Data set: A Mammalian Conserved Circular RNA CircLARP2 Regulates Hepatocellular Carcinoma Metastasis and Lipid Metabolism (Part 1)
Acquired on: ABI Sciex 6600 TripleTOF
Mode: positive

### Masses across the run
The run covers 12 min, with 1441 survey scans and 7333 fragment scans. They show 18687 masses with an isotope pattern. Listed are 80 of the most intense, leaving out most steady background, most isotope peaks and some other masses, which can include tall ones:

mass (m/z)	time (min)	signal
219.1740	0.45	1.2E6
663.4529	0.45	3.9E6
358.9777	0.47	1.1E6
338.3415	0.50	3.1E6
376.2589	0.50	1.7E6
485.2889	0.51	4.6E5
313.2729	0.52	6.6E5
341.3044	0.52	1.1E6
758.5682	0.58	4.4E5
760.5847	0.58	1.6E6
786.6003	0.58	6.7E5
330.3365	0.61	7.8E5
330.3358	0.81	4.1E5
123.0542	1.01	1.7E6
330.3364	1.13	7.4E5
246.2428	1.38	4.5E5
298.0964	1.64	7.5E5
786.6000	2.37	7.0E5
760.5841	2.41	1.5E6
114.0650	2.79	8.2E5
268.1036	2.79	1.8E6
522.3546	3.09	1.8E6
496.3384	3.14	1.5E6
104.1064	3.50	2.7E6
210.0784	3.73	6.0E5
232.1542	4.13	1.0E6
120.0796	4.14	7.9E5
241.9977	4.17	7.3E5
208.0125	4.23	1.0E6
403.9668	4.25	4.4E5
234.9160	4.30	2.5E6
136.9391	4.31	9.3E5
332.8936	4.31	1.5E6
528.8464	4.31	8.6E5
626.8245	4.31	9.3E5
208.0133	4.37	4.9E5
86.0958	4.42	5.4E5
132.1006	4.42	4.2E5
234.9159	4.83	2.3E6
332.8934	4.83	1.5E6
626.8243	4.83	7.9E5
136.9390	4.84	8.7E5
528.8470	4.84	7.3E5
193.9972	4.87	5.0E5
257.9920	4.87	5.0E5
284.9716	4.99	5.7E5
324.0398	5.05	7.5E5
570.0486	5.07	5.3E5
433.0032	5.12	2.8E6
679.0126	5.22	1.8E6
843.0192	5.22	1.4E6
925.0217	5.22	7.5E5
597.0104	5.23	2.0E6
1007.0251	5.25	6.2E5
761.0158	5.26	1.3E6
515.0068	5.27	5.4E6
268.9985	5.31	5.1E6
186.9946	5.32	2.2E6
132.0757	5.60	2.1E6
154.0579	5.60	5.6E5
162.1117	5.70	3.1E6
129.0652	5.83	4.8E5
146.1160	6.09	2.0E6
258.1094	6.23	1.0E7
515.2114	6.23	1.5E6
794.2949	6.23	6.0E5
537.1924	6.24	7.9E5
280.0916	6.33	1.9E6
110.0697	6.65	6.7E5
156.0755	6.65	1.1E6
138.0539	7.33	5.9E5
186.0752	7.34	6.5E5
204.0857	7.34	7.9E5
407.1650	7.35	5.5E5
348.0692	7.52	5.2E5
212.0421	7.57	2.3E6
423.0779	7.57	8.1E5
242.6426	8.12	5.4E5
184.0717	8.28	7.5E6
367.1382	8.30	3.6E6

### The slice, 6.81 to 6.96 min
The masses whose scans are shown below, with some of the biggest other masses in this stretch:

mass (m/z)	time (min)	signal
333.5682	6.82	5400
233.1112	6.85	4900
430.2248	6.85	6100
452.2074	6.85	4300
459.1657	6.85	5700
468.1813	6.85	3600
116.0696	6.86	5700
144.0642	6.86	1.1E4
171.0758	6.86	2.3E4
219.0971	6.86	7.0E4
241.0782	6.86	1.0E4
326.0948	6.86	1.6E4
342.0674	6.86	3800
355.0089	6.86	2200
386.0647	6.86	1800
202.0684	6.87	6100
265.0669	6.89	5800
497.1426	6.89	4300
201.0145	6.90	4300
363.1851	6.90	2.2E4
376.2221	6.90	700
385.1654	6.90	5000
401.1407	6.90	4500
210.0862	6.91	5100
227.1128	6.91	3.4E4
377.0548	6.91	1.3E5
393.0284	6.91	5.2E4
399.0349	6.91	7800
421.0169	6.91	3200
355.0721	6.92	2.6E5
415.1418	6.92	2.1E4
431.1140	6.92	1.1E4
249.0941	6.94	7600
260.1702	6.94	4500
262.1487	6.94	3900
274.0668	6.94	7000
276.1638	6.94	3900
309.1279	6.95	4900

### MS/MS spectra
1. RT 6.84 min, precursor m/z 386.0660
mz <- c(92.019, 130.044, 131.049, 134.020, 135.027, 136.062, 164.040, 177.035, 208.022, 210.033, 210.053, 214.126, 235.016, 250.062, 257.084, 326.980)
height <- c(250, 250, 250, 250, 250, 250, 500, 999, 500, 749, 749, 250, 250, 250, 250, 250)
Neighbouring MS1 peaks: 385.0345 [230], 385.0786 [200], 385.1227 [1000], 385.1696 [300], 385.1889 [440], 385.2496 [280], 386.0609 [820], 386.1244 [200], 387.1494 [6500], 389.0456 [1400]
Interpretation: Mass differences fit C6H8O6 to 210.033. Ranked ion formulas (unconfirmed): C14H16N3O8S+, score 0.09. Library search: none.

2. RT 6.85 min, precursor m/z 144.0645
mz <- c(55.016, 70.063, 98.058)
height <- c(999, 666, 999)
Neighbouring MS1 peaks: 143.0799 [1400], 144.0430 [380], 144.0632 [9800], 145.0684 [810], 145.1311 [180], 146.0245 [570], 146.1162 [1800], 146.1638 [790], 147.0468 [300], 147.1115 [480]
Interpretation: Ion formula C6H10NO3+; adduct and structure open.

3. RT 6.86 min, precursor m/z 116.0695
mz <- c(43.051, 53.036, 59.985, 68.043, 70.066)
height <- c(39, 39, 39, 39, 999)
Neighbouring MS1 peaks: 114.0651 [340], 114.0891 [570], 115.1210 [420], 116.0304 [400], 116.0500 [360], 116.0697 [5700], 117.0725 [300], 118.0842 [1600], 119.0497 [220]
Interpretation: [M+H]+ of C5H9NO2; a weak lead is Proline, O=C(O)C1CCCN1 or something close to it.
Candidates for C5H9NO2 [M+H]+, with the chance of each:
Proline, O=C(O)C1CCCN1 40%
not listed 60%
Annotated peaks:
m/z 70.066 C4H8N+ (CH2O2 lost)

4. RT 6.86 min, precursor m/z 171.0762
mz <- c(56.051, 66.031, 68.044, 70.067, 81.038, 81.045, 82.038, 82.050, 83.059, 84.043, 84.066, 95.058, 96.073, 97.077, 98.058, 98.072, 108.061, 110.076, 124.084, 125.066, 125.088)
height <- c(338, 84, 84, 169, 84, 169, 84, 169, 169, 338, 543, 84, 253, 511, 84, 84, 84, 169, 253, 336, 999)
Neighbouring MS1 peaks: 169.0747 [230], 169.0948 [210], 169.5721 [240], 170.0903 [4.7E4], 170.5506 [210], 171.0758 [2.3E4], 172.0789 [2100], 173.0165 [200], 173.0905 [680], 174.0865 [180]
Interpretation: Ion formula probably C7H11N2O3+.

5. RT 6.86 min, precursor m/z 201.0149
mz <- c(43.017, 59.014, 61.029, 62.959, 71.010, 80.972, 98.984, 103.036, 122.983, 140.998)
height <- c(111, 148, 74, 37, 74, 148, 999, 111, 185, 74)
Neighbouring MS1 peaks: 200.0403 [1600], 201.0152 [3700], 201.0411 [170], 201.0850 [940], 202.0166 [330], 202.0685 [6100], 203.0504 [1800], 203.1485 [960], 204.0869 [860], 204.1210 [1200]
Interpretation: Ion C4H10O7P+, likely [M+H]+ of C4H9O7P; structure open.
Candidates for C4H9O7P [M+H]+, with the chance of each:
COC(=O)C(O)COP(=O)(O)O (in silico) 20%
Erythrose 4-phosphate, O=CC(O)C(O)COP(=O)(O)O 9%
not listed 71%
Annotated peaks:
m/z 43.017 C2H3O+
m/z 59.014 C2H3O2+
m/z 61.029 C2H5O2+
m/z 80.972 H2O3P+
m/z 98.984 H4O4P+
m/z 122.983 C2H4O4P+ (C2H6O3 lost)

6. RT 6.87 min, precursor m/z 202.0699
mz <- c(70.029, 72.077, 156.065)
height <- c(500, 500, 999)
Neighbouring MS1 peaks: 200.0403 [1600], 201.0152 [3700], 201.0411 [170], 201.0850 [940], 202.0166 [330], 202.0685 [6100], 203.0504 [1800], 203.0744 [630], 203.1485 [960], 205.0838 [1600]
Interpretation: Ion formula probably C8H12NO5+.
Annotated peaks:
m/z 70.029 C3H4NO+
m/z 156.065 C7H10NO3+ (CH2O2 lost)

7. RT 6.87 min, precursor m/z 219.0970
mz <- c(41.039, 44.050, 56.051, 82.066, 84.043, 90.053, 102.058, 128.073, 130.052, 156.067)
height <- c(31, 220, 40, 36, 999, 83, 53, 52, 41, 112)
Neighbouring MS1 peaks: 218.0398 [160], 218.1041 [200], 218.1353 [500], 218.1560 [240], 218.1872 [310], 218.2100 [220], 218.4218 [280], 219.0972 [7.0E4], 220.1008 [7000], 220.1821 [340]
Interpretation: C8H14N2O5, seen as [M+H]+. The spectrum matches Gamma-Glutamylalanine, CC(NC(=O)CCC(N)C(=O)O)C(=O)O (MSI level 2).
Annotated peaks:
m/z 41.039 C3H5+
m/z 44.050 C2H6N+
m/z 56.051 C3H6N+
m/z 82.066 C5H8N+
m/z 84.043 C4H6NO+

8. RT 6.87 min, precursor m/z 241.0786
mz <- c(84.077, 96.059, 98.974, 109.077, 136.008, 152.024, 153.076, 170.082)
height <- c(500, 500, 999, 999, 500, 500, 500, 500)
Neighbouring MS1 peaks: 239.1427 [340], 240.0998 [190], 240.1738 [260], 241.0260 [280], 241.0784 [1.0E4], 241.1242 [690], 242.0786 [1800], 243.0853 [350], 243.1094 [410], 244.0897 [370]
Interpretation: Elutes with scan 7, and the two masses fit one molecule, C8H14N2O5, as [M+H]+ there and [M+Na]+ here. That would make the ion C8H14N2NaO5+.

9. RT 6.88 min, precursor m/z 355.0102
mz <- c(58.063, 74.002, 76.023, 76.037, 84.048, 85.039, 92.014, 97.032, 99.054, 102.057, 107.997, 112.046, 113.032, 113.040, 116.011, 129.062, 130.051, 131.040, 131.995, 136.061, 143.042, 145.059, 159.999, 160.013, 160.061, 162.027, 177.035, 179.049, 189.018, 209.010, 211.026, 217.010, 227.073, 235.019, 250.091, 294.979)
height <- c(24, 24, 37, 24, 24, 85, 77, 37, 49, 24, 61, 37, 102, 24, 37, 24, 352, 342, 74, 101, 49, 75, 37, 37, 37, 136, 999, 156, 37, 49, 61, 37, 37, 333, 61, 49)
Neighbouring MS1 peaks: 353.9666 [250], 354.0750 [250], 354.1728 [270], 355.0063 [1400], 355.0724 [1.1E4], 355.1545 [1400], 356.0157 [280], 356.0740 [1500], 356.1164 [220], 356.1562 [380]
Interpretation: Fragments with one fitting formula: 145.059 C5H9N2O3+, 85.039 C3H5N2O+. No confident formula. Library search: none.

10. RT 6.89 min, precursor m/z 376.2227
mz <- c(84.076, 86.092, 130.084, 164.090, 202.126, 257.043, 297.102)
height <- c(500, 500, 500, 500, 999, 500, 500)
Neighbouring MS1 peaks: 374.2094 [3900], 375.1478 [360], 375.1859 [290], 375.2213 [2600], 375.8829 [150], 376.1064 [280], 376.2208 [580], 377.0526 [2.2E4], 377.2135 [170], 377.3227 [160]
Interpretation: Ion formula probably C20H30N3O4+. This spectrum alone may not be enough to confirm it. Much of the strong signal is not assigned to this ion. The spectrum may be mixed.

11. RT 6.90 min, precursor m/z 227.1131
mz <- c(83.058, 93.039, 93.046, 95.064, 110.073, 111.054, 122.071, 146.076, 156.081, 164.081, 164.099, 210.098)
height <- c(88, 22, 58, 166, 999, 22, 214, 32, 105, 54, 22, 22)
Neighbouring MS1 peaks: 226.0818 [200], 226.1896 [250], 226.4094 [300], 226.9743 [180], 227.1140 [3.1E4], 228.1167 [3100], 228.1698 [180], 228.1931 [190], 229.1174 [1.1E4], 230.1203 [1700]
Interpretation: Ion C9H15N4O3+, likely [M+H]+ of C9H14N4O3; structure open. A better scan would help confirm this.
Candidates for C9H14N4O3 [M+H]+, with the chance of each:
Carnosine, NCCC(=O)NC(Cc1cnc[nH]1)C(=O)O 12%
Alanylhistidine, CC(N)C(=O)NC(Cc1cnc[nH]1)C(=O)O 4%
not listed 84%
Annotated peaks:
m/z 122.071 C6H8N3+
m/z 164.081 C8H10N3O+ (CH5NO2 lost)

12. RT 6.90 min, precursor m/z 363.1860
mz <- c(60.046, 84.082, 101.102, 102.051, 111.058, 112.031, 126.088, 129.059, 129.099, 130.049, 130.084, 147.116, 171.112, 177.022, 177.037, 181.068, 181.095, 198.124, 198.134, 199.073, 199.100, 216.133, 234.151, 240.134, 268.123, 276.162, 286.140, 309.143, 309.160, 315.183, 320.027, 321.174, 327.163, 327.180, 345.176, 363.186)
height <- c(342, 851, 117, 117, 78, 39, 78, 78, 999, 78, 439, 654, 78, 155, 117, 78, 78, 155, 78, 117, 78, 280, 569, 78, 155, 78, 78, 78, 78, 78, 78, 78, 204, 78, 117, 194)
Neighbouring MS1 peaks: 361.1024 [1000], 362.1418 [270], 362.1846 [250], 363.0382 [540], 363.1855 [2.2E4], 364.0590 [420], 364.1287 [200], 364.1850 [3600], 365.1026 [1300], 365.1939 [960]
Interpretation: Ion C14H27N4O7+, likely [M+H]+ of C14H26N4O7; structure open.
Annotated peaks:
m/z 60.046 C2H6NO+
m/z 84.082 C5H10N+
m/z 130.049 C5H8NO3+
m/z 147.116 C11H15+
m/z 171.112 C8H15N2O2+
m/z 198.124 C9H16N3O2+
m/z 199.073 C8H11N2O4+
m/z 216.133 C9H18N3O3+
m/z 240.134 C11H18N3O3+
m/z 286.140 C12H20N3O5+ (C2H7NO2 lost)
m/z 309.143 C10H21N4O7+ (C4H6 lost)
m/z 321.174 C12H25N4O6+ (C2H2O lost)
m/z 345.176 C14H25N4O6+ (H2O lost)
m/z 363.186 C14H27N4O7+ (precursor)

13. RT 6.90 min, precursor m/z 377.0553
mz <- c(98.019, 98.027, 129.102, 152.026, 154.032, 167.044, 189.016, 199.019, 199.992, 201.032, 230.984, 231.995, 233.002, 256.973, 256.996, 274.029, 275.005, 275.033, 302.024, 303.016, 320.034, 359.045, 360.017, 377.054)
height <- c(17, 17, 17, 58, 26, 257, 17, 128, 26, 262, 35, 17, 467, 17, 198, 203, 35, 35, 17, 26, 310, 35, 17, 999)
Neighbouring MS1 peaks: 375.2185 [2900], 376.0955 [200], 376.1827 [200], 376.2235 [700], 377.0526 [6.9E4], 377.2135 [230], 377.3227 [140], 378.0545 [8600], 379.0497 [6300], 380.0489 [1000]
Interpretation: [M+Na]+ of C10H18N4O6S2; a weak lead is Cys-Gly disulfide, NC(CSSCC(N)C(=O)NCC(=O)O)C(=O)NCC(=O)O or something close to it. Likely class: Carboxylic acids and derivatives. Another ion of the same compound would help confirm this.
Annotated peaks:
m/z 152.026 C4H7N3NaS+
m/z 154.032 C7H8NOS+
m/z 167.044 C7H7N2O3+
m/z 201.032 C7H9N2O3S+
m/z 303.016 C7H12N4NaO4S2+ (C3H6O2 lost)
m/z 359.045 C10H16N4NaO5S2+ (H2O lost)
m/z 377.054 C10H18N4NaO6S2+ (precursor)

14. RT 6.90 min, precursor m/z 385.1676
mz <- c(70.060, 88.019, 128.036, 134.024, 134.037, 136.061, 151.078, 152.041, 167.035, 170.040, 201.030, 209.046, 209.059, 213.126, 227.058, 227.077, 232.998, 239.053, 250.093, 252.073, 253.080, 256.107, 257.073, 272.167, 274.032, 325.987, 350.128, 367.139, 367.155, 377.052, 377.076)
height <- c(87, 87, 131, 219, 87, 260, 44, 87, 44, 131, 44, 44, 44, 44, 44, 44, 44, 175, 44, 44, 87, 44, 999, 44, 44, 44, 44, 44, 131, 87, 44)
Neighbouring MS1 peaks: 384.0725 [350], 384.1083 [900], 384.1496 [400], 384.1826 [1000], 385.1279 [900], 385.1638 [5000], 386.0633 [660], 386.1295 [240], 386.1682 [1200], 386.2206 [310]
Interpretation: Appears at about the same time as scan 12, and the two masses fit one molecule, C14H26N4O7, as [M+H]+ there and [M+Na]+ here. That would make the ion C14H26N4NaO7+.
Annotated peaks:
m/z 134.024 C7H4NO2+
m/z 136.061 C4H10NO4+
m/z 152.041 C4H7N3NaO2+
m/z 257.073 C8H14N2NaO6+
m/z 367.155 C14H24N4NaO6+ (H2O lost)

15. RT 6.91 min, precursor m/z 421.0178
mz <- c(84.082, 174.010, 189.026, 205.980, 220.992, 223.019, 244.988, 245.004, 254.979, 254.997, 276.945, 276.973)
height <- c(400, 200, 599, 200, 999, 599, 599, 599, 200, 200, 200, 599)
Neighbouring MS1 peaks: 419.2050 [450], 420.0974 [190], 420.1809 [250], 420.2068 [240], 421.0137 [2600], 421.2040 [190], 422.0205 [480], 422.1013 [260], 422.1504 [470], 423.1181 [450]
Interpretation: Mass differences fit C6H8O6 to 244.988. Fragments with one fitting formula: 84.082 C5H10N+. Often a marker: 84.082 (lysine or pipecolate immonium); isomers are possible. No confident formula. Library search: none.

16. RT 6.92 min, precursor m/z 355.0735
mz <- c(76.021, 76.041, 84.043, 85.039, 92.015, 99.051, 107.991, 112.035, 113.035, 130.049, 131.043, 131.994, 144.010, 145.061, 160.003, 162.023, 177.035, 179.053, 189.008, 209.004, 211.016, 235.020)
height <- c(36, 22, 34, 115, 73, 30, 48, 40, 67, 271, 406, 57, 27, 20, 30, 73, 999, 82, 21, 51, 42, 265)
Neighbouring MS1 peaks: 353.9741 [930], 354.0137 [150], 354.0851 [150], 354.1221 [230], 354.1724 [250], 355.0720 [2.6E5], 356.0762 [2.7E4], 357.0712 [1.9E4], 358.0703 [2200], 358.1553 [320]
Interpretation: Elutes with scan 13, and the two masses fit one molecule, C10H18N4O6S2, as [M+Na]+ there and [M+H]+ here. [M+H]+ of C10H18N4O6S2; probably Cys-Gly disulfide, NC(CSSCC(N)C(=O)NCC(=O)O)C(=O)NCC(=O)O or a near isomer. Likely class: Carboxylic acids and derivatives.
Annotated peaks:
m/z 85.039 C3H5N2O+
m/z 113.035 C4H5N2O2+
m/z 130.049 C5H8NO3+
m/z 162.023 C5H8NO3S+
m/z 209.004 C5H9N2O3S2+
m/z 211.016 C8H7N2O3S+
m/z 235.020 C7H11N2O3S2+

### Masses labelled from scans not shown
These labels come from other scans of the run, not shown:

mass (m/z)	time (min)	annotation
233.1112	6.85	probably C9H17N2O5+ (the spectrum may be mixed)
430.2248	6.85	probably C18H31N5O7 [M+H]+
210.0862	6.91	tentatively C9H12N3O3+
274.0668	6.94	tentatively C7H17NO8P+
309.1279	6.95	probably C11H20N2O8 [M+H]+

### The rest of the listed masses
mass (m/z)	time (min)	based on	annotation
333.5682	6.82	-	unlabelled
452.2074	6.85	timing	probably [M+Na]+ of the molecule that gives 430.2248 (C18H31N5O7)
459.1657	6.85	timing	probably [2M+Na]+ of the molecule that gives 219.0971 (putatively Gamma-Glutamylalanine)
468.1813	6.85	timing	probably [M+K]+ of the molecule that gives 430.2248 (C18H31N5O7)
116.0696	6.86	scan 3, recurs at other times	tentatively Proline or an isomer, C5H9NO2 [M+H]+ (perhaps background, or a peak's tail)
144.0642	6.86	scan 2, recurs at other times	probably C6H10NO3+ (perhaps background, or a peak's tail)
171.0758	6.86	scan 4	tentatively C7H11N2O3+
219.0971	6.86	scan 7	putatively Gamma-Glutamylalanine, C8H14N2O5 [M+H]+
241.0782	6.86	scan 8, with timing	probably [M+Na]+ of the molecule that gives 219.0971 (putatively Gamma-Glutamylalanine)
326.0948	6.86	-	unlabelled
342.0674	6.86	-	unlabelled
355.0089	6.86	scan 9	unlabelled
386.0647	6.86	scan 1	unlabelled
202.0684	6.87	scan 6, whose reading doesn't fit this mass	unlabelled
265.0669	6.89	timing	probably [M+K]+ of the molecule that gives 227.1128 (C9H14N4O3)
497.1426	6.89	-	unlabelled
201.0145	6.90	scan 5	probably C4H9O7P [M+H]+
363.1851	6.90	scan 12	probably C14H26N4O7 [M+H]+
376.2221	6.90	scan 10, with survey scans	probably an isotope peak of 375.2201, and not the ion that its scan alone suggests
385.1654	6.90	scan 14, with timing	probably [M+Na]+ of the molecule that gives 363.1851 (C14H26N4O7)
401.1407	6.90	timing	probably [M+K]+ of the molecule that gives 363.1851 (C14H26N4O7)
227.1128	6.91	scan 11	probably C9H14N4O3 [M+H]+
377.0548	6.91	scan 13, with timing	probably [M+Na]+ of the molecule that gives 355.0721 (likely Cys-Gly disulfide or an isomer)
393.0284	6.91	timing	probably [M+K]+ of the molecule that gives 355.0721 (likely Cys-Gly disulfide or an isomer)
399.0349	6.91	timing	probably [M+2Na-H]+ of the molecule that gives 355.0721 (likely Cys-Gly disulfide or an isomer)
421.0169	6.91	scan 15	unlabelled
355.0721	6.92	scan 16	likely Cys-Gly disulfide or an isomer, C10H18N4O6S2 [M+H]+
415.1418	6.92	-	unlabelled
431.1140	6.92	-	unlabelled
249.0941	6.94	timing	probably [M+Na]+ of the molecule that gives 227.1128 (C9H14N4O3)
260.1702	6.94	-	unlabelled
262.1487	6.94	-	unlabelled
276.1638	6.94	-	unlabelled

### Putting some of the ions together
- At 6.85 min, 3 masses probably come from one molecule, C18H31N5O7: 430.2248 [M+H]+, 452.2074 [M+Na]+ and 468.1813 [M+K]+.
- At 6.86 min, 3 masses probably come from one molecule, putatively Gamma-Glutamylalanine (C8H14N2O5): 219.0971 [M+H]+, 241.0782 [M+Na]+ and 459.1657 [2M+Na]+.
- At 6.90 min, 3 masses probably come from one molecule, C14H26N4O7: 363.1851 [M+H]+, 385.1654 [M+Na]+ and 401.1407 [M+K]+.
- At 6.91 min, 3 masses probably come from one molecule, C9H14N4O3: 227.1128 [M+H]+, 249.0941 [M+Na]+ and 265.0669 [M+K]+.
- At 6.92 min, 4 masses probably come from one molecule, likely Cys-Gly disulfide or an isomer (C10H18N4O6S2): 355.0721 [M+H]+, 377.0548 [M+Na]+, 393.0284 [M+K]+ and 399.0349 [M+2Na-H]+.